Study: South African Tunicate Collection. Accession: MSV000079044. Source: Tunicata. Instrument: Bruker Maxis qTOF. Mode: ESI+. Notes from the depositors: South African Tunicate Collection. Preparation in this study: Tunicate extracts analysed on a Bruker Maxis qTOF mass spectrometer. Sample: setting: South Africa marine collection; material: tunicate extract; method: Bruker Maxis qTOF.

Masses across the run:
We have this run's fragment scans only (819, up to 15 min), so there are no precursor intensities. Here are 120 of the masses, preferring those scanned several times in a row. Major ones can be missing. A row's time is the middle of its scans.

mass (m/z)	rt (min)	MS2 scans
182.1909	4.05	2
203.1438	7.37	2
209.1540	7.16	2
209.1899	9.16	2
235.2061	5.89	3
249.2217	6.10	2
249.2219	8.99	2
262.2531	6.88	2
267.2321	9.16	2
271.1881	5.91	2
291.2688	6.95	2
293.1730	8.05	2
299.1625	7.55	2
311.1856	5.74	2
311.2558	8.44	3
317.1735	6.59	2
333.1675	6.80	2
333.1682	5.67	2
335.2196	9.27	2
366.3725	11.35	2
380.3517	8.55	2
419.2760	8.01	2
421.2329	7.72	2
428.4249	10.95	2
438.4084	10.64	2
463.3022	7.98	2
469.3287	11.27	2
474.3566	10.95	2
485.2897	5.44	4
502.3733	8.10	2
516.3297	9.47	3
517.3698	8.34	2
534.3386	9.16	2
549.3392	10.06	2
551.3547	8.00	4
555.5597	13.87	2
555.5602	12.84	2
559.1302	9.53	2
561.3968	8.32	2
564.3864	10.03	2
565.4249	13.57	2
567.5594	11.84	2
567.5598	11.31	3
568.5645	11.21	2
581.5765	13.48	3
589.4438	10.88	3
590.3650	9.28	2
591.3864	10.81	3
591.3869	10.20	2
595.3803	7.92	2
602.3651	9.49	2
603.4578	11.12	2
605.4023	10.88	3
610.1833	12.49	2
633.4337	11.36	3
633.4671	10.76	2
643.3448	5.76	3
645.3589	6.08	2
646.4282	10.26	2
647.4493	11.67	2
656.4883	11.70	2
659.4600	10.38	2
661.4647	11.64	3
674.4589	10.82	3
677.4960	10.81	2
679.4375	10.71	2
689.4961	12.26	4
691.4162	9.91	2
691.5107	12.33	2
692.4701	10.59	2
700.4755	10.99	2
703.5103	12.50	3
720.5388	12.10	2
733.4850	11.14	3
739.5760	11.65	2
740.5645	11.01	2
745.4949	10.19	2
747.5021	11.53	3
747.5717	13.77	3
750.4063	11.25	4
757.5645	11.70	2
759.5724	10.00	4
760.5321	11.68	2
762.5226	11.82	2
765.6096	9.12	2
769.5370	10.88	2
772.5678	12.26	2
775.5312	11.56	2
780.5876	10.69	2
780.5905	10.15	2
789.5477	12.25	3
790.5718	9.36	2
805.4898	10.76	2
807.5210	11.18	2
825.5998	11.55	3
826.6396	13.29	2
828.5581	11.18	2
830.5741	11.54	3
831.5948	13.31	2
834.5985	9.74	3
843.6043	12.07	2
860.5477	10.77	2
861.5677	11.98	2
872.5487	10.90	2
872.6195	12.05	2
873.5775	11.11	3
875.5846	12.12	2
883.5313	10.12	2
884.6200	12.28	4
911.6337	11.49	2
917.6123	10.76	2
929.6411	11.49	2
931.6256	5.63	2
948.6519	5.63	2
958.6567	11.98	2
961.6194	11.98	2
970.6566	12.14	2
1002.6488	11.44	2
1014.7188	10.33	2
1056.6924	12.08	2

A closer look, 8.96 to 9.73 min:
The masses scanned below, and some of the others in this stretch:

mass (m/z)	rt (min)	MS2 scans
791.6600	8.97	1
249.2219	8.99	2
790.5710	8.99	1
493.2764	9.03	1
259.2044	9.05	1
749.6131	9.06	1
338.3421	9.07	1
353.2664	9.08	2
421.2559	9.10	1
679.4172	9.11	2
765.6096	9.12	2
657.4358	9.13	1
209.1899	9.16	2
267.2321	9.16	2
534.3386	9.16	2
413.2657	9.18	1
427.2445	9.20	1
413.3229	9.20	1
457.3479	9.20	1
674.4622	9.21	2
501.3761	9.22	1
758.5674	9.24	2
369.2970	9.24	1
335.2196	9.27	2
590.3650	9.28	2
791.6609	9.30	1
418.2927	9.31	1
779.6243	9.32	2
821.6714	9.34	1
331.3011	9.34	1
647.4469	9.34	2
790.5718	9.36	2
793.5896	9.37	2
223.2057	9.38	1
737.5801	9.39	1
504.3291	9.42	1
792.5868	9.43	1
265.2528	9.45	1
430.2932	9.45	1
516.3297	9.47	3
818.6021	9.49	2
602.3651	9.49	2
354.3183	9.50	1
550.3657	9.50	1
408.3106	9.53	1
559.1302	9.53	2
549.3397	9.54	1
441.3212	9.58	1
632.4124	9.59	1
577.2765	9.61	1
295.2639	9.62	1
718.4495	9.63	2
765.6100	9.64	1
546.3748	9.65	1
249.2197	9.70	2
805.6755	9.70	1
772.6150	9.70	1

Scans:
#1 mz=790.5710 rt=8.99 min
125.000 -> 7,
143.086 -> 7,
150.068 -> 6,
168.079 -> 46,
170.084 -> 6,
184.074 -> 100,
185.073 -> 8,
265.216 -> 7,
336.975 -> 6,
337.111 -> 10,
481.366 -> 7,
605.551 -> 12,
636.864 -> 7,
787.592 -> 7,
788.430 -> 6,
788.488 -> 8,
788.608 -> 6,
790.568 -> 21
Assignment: ether phosphatidylcholine; PC O-38:7; C46H80NO7P; [M+H]+.
Peaks:
  125.000 C2H6O4P+
  143.086 C11H11+
  168.079 C5H15NO3P+
  184.074 C5H15NO4P+
  265.216 C17H29O2+
  605.551 C39H73O4+
  790.568 precursor

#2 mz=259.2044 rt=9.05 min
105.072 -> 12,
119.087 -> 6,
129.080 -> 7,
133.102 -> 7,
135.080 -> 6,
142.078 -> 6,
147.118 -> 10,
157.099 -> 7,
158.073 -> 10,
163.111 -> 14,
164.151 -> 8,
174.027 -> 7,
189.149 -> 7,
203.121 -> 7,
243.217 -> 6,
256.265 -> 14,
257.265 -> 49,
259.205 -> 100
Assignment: Small ions: 147.118 C11H15+, 133.102 C10H13+.

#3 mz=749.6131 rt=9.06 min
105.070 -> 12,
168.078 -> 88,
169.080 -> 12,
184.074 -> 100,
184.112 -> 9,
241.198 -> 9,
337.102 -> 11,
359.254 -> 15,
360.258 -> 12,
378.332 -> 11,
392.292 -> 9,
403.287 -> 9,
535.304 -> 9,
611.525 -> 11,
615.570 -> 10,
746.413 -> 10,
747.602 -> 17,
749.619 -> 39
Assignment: Tentatively the lipid PC O-33:1 (C41H82NO7P, [M+NH4]+). (p = 0.58).
Peaks:
  105.070 C8H9+
  168.078 C5H15NO3P+
  184.074 C5H15NO4P+
  184.112 C13H14N+
  241.198 C18H25+
  392.292 C20H43NO4P+
  749.619 precursor

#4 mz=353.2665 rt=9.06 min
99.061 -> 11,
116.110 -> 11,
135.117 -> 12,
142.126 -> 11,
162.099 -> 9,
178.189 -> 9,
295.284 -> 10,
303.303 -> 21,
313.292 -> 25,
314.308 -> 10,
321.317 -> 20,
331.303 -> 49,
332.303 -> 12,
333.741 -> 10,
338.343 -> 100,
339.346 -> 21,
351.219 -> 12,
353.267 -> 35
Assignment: Small ions: 135.117 C10H15+.

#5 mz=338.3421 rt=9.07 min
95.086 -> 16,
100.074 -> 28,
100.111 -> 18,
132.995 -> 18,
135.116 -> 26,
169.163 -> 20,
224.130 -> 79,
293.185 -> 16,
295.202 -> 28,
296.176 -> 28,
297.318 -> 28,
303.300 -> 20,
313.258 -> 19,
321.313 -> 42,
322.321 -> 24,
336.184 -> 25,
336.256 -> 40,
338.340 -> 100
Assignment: Ion formula probably C22H44NO+.

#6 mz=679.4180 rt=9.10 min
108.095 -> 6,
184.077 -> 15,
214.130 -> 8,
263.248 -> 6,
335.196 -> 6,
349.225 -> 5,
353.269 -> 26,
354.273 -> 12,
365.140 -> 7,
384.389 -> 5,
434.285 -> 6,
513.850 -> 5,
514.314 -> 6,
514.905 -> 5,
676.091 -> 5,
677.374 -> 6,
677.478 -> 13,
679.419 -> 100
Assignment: Ion formula probably C39H60NaO8+. This scan alone may not settle the call.

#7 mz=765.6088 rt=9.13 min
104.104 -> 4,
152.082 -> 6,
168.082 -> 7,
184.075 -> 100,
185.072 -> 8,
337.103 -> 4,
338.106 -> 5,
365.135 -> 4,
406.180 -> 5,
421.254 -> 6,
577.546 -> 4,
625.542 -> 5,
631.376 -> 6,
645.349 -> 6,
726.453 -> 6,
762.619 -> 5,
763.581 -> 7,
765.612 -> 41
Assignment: Ion C41H86N2O8P+, likely [M+NH4]+ of C41H82NO8P; structure open. (p = 0.78).
Peaks:
  168.082 C12H10N+
  765.612 precursor

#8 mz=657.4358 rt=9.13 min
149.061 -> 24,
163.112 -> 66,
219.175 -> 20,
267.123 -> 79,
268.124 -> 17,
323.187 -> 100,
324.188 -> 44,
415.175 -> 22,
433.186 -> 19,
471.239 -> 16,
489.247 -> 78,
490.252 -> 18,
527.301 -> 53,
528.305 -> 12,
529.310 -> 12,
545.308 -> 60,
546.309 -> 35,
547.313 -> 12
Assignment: Tentatively CC(C)(C)c1cc(CCC(=O)OCC(CO)(CO)COC(=O)CCc2cc(C(C)(C)C)c(O)c(C(C)(C)C)c2)cc(C(C)(C)C)c1O (C39H60O8, [M+H]+). (p = 0.57). Class: Benzene and substituted derivatives.
Peaks:
  149.061 C9H9O2+
  163.112 C11H15O+
  219.175 C15H23O+
  267.123 C14H19O5+
  323.187 C18H27O5+
  415.175 C23H27O7+
  433.186 C23H29O8+
  471.239 C27H35O7+
  489.247 C27H37O8+
  527.301 C31H43O7+
  545.308 C31H45O8+
Candidates for C39H60O8 [M+H]+, with the chance of each:
  CC(C)(C)c1cc(CCC(=O)OCC(CO)(CO)COC(=O)CCc2cc(C(C)(C)C)c(O)c(C(C)(C)C)c2)cc(C(C)(C)C)c1O (57%)
  CC(C)(C)c1cc(CCC(=O)OCC(C)(COC(=O)CCc2cc(C(C)(C)C)c(O)c(C(C)(C)C)c2)C(O)O)cc(C(C)(C)C)c1O (4%)
  something else (39%)

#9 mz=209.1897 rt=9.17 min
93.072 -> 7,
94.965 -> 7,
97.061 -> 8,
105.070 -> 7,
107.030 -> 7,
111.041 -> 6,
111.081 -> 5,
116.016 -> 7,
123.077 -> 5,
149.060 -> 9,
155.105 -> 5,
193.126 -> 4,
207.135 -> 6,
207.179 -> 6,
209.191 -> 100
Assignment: Ion formula C14H25O+; adduct and structure open. This scan alone may not settle the call.

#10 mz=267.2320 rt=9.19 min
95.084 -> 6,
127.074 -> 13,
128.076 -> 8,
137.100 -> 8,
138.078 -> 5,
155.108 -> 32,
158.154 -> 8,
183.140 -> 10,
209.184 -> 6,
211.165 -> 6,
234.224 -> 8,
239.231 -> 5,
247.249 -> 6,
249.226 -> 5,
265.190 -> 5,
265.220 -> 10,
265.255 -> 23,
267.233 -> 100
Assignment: Ion formula C17H31O2+; adduct and structure open.

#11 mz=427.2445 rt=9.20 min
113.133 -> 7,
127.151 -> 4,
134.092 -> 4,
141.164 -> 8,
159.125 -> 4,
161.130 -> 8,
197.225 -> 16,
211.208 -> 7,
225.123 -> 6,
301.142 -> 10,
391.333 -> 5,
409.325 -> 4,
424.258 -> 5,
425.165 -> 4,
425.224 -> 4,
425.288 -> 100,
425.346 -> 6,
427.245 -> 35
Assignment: Small ions: 141.164 C10H21+, 113.133 C8H17+.

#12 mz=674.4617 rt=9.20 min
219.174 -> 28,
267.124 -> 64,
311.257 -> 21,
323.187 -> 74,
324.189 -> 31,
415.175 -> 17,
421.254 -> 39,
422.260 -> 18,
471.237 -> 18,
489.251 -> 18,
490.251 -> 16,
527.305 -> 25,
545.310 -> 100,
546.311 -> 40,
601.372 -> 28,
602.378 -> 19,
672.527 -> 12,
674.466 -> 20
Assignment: Appears at about the same time as scan 8, and the two masses fit one molecule, C39H60O8, as [M+H]+ there and [M+NH4]+ here. That would make the ion C39H64NO8+.
Peaks:
  219.174 C15H23O+
  267.124 C14H19O5+
  311.257 C19H35O3+
  323.187 C18H27O5+
  489.251 C27H37O8+
  545.310 C31H45O8+
  601.372 C35H53O8+ (loss of C4H11N)
  674.466 precursor

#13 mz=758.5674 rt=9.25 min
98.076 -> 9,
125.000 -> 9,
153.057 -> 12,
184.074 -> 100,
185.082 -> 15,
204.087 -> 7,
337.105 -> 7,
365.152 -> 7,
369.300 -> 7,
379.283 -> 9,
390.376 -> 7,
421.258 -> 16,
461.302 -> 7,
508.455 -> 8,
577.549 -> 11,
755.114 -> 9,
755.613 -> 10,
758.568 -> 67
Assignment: Ion C42H81NO8P+, likely [M+H]+ of C42H80NO8P; structure open. (p = 0.97). Class: Glycerophospholipids.
Peaks:
  125.000 C2H6O4P+
  184.074 C5H15NO4P+
  185.082 C9H13O4+
  204.087 C8H14NO5+
  369.300 C22H41O4+
  379.283 C23H39O4+
  390.376 C26H48NO+
  461.302 C24H46O6P+
  758.568 precursor

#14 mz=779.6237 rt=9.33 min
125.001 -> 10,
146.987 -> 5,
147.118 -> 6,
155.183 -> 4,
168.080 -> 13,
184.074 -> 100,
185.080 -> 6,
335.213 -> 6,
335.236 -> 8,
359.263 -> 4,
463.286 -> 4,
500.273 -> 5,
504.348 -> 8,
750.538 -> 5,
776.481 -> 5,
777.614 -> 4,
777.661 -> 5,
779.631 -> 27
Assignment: Ion formula probably C42H88N2O8P+. (p = 0.58).
Peaks:
  125.001 C2H6O4P+
  147.118 C11H15+
  184.074 C5H15NO4P+
  779.631 precursor

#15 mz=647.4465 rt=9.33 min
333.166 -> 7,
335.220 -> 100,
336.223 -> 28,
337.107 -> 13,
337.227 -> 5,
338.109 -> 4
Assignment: Ion formula C36H64NaO8+; adduct and structure open. (p = 0.98)

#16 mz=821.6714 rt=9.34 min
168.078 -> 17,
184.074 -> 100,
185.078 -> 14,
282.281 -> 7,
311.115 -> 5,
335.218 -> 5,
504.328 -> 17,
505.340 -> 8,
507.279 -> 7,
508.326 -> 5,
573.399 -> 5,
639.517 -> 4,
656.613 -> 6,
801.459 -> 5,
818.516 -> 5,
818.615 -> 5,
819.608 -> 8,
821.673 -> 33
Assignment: Ion formula probably C45H94N2O8P+. (p = 0.75).
Peaks:
  168.078 C5H15NO3P+
  184.074 C5H15NO4P+
  282.281 C18H36NO+
  656.613 C40H83NO3P+
  821.673 precursor

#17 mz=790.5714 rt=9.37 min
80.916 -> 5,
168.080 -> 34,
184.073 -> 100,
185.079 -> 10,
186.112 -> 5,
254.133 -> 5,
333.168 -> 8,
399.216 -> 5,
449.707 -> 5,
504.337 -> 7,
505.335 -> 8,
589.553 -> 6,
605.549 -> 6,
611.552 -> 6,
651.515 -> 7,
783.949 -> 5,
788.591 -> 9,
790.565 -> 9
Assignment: ether phosphatidylcholine; PC O-38:7; C46H80NO7P; [M+H]+.
Peaks:
  184.073 C5H15NO4P+
  186.112 C9H16NO3+
  605.549 C39H73O4+

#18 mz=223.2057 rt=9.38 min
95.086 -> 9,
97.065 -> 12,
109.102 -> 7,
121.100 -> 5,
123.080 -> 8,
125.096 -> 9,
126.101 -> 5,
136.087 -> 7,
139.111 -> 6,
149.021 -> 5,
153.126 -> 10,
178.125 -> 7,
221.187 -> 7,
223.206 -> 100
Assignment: Ion C15H27O+, likely [M+H]+ of C15H26O; structure open. (p = 0.72).
Peaks:
  95.086 C7H11+
  97.065 C6H9O+
  109.102 C8H13+
  121.100 C9H13+
  123.080 C8H11O+
  125.096 C8H13O+ (loss of C7H14)
  139.111 C9H15O+ (loss of C6H12)
  223.206 precursor
Candidates for C15H26O [M+H]+, with the chance of each:
  Valeranone, CC(C)C1CCC2(C)CCCC(=O)C2(C)C1 (17%)
  3,4,4-triethyl-2,5,5-trimethylcyclohex-2-en-1-one, CCC1=C(C)C(=O)CC(C)(C)C1(CC)CC (5%)
  something else (78%)

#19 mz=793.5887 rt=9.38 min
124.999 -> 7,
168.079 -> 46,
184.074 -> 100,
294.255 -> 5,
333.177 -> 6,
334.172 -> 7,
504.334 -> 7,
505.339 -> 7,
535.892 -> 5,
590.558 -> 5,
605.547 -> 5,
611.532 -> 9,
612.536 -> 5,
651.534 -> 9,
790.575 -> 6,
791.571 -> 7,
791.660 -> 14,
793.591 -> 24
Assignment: Tentatively the lipid PC O-38:6 (C46H82NO7P, [M+H]+). The selected precursor is its M+1 isotope peak. (p = 0.58)

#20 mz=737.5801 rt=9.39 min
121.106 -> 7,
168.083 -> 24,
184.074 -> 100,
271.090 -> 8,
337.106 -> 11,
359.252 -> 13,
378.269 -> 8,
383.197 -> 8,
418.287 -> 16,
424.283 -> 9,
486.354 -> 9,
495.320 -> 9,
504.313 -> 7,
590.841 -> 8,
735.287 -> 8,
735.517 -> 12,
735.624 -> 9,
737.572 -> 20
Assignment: Ion formula probably C39H82N2O8P+. (p = 0.65).
Peaks:
  184.074 C5H15NO4P+
  424.283 C20H43NO6P+
  486.354 C23H53NO7P+
  495.320 C23H48N2O7P+

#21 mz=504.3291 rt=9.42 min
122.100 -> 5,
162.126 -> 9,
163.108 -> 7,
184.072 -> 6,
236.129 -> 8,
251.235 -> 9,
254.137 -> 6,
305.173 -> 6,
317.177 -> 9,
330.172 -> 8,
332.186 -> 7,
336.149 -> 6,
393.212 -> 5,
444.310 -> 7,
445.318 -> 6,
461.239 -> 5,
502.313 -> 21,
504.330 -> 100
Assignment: Mass differences fit C2H4O2 to 444.310.

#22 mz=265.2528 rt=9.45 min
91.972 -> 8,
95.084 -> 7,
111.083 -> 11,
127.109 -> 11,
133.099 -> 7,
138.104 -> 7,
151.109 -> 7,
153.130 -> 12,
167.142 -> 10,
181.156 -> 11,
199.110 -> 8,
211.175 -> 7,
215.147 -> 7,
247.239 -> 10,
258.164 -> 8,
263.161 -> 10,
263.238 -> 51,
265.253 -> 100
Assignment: Ion formula probably C18H33O+.

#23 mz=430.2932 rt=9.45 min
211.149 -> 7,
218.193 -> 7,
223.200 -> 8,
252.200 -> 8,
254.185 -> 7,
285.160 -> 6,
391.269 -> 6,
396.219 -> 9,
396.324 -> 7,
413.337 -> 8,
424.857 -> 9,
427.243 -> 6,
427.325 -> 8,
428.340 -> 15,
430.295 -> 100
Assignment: Ion formula probably C24H41NNaO4+. Another ion of the same compound would help confirm this.

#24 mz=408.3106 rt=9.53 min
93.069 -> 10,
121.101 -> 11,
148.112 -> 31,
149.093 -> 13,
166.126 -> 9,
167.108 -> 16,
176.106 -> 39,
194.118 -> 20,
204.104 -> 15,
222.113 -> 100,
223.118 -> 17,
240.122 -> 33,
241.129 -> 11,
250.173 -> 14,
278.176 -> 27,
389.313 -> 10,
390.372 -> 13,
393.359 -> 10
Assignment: Ion C24H42NO4+, likely [M+H]+ of C24H41NO4; structure open. (p = 0.81).
Peaks:
  93.069 C7H9+
  121.101 C9H13+
  148.112 C10H14N+
  167.108 C10H15O2+
  176.106 C11H14NO+
  194.118 C11H16NO2+
  222.113 C12H16NO3+
  240.122 C12H18NO4+
  278.176 C16H24NO3+

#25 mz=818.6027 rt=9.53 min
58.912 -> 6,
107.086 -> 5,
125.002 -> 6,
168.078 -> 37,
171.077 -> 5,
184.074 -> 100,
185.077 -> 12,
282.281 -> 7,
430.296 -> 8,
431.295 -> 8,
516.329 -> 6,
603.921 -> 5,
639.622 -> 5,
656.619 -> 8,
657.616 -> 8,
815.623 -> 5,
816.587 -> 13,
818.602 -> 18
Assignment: Lipid: PC O-40:7 (C48H84NO7P, [M+H]+).
Peaks:
  107.086 C8H11+
  168.078 C5H15NO3P+
  171.077 C5H16O4P+
  184.074 C5H15NO4P+
  282.281 C18H36NO+
  818.602 precursor

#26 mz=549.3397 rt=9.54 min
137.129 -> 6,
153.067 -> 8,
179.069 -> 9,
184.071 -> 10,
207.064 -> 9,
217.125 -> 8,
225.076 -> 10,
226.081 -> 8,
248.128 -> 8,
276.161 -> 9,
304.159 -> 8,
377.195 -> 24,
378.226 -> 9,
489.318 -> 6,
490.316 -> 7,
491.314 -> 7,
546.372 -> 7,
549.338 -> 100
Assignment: Mass differences fit C2H4O2 to 489.318.

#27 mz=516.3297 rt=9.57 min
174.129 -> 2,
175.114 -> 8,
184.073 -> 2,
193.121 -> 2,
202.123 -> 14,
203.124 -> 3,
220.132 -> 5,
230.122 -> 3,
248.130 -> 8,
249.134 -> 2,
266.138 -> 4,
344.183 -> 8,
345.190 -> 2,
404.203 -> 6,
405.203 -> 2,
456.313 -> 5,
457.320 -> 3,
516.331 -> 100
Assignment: Ion C28H47NNaO6+, likely [M+Na]+ of C28H47NO6; structure open. This scan alone may not settle the call. (p = 0.85).
Peaks:
  174.129 C12H16N+
  202.123 C13H16NO+
  220.132 C11H19NNaO2+
  248.130 C14H18NO3+
  344.183 C18H27NNaO4+
  404.203 C20H31NNaO6+
  516.331 precursor

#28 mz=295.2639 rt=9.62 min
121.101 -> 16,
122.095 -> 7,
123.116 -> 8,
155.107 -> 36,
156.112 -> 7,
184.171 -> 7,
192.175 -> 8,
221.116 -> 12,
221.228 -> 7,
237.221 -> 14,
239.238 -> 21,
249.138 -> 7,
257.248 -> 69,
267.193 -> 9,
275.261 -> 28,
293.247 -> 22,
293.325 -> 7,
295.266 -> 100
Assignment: Ion formula probably C19H35O2+. (p = 0.83).
Peaks:
  121.101 C9H13+
  123.116 C9H15+
  155.107 C9H15O2+
  221.228 C16H29+ (loss of C3H6O2)
  237.221 C16H29O+ (loss of C3H6O)
  239.238 C16H31O+ (loss of C3H4O)
  257.248 C16H33O2+ (loss of C3H2)
  295.266 precursor

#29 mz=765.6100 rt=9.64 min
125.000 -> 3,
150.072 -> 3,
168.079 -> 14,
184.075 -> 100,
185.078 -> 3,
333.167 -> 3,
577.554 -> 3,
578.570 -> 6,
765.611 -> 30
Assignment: Tentatively the lipid PC 33:0 (C41H82NO8P, [M+NH4]+). (p = 0.65).
Peaks:
  168.079 C5H15NO3P+
  765.611 precursor

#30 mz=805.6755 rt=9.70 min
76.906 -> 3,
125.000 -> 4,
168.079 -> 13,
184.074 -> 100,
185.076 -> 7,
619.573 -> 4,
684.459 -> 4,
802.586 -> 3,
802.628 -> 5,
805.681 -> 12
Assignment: Ion formula probably C45H94N2O7P+. (p = 0.74).
Peaks:
  168.079 C5H15NO3P+
  184.074 C5H15NO4P+
  805.681 precursor

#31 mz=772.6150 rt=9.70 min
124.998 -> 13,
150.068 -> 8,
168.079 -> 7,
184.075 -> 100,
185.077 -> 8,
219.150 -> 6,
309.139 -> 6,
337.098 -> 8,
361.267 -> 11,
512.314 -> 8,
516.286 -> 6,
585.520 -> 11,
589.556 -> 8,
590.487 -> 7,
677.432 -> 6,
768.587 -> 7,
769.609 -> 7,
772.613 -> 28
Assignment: Tentatively the lipid PC O-36:2 (C44H86NO7P, [M+H]+). (p = 0.54).
Peaks:
  168.079 C5H15NO3P+
  589.556 C39H73O3+

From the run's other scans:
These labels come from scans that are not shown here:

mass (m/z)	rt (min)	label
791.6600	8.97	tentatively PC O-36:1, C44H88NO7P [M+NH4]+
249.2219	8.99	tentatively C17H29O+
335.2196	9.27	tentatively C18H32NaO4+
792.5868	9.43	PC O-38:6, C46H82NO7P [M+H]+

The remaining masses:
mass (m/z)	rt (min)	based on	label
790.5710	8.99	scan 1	PC O-38:7, C46H80NO7P [M+H]+
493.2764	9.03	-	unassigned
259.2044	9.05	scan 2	unassigned
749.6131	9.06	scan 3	tentatively PC O-33:1, C41H82NO7P [M+NH4]+
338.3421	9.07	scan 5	tentatively C22H44NO+
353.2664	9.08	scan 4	unassigned
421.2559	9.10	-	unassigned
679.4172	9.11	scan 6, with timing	probably [M+Na]+ of the molecule that gives 657.4358 (C39H60O8), usually a lab contaminant
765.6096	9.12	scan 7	probably C41H82NO8P [M+NH4]+
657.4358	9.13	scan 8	tentatively CC(C)(C)c1cc(CCC(=O)OCC(CO)(CO)COC(=O)CCc2cc(C(C)(C)C)c(O)c(C(C)(C)C)c2)cc(C(C)(C)C)c1O, C39H60O8 [M+H]+, usually a lab contaminant
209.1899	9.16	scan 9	probably C14H25O+
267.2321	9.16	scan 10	probably C17H31O2+
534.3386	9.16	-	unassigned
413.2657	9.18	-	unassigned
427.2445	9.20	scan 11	unassigned
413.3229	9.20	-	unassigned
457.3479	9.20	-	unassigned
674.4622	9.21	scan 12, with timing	probably [M+NH4]+ of the molecule that gives 657.4358 (C39H60O8), usually a lab contaminant
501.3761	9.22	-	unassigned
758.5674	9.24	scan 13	probably C42H80NO8P [M+H]+
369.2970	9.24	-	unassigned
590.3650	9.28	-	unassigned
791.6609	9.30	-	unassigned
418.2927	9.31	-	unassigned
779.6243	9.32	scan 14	tentatively C42H88N2O8P+
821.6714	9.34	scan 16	tentatively C45H94N2O8P+
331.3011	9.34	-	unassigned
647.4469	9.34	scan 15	C36H64NaO8+
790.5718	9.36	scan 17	PC O-38:7, C46H80NO7P [M+H]+
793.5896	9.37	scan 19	perhaps an isotope peak of C46H83NO7P+
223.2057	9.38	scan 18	probably C15H26O [M+H]+
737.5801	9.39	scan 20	tentatively C39H82N2O8P+
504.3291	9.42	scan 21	unassigned
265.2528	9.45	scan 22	tentatively C18H33O+
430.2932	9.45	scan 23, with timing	probably [M+Na]+ of the molecule that gives 408.3106 (C24H41NO4)
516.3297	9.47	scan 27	probably C28H47NO6 [M+Na]+
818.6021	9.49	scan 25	PC O-40:7, C48H84NO7P [M+H]+
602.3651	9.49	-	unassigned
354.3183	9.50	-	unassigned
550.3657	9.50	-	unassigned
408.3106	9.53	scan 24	probably C24H41NO4 [M+H]+
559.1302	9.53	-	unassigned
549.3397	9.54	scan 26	unassigned
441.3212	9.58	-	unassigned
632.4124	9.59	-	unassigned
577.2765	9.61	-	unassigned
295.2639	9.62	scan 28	tentatively C19H35O2+
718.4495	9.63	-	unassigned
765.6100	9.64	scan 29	tentatively PC 33:0, C41H82NO8P [M+NH4]+
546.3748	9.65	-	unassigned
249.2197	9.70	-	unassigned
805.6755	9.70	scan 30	tentatively C45H94N2O7P+
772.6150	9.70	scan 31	tentatively PC O-36:2, C44H86NO7P [M+H]+

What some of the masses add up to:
- At 9.13 min, 3 masses probably come from one molecule, tentatively CC(C)(C)c1cc(CCC(=O)OCC(CO)(CO)COC(=O)CCc2cc(C(C)(C)C)c(O)c(C(C)(C)C)c2)cc(C(C)(C)C)c1O (C39H60O8), usually a lab contaminant: 657.4358 [M+H]+, 679.4172 [M+Na]+ and 674.4622 [M+NH4]+.
- At 9.53 min, 2 masses probably come from one molecule, C24H41NO4: 408.3106 [M+H]+ and 430.2932 [M+Na]+.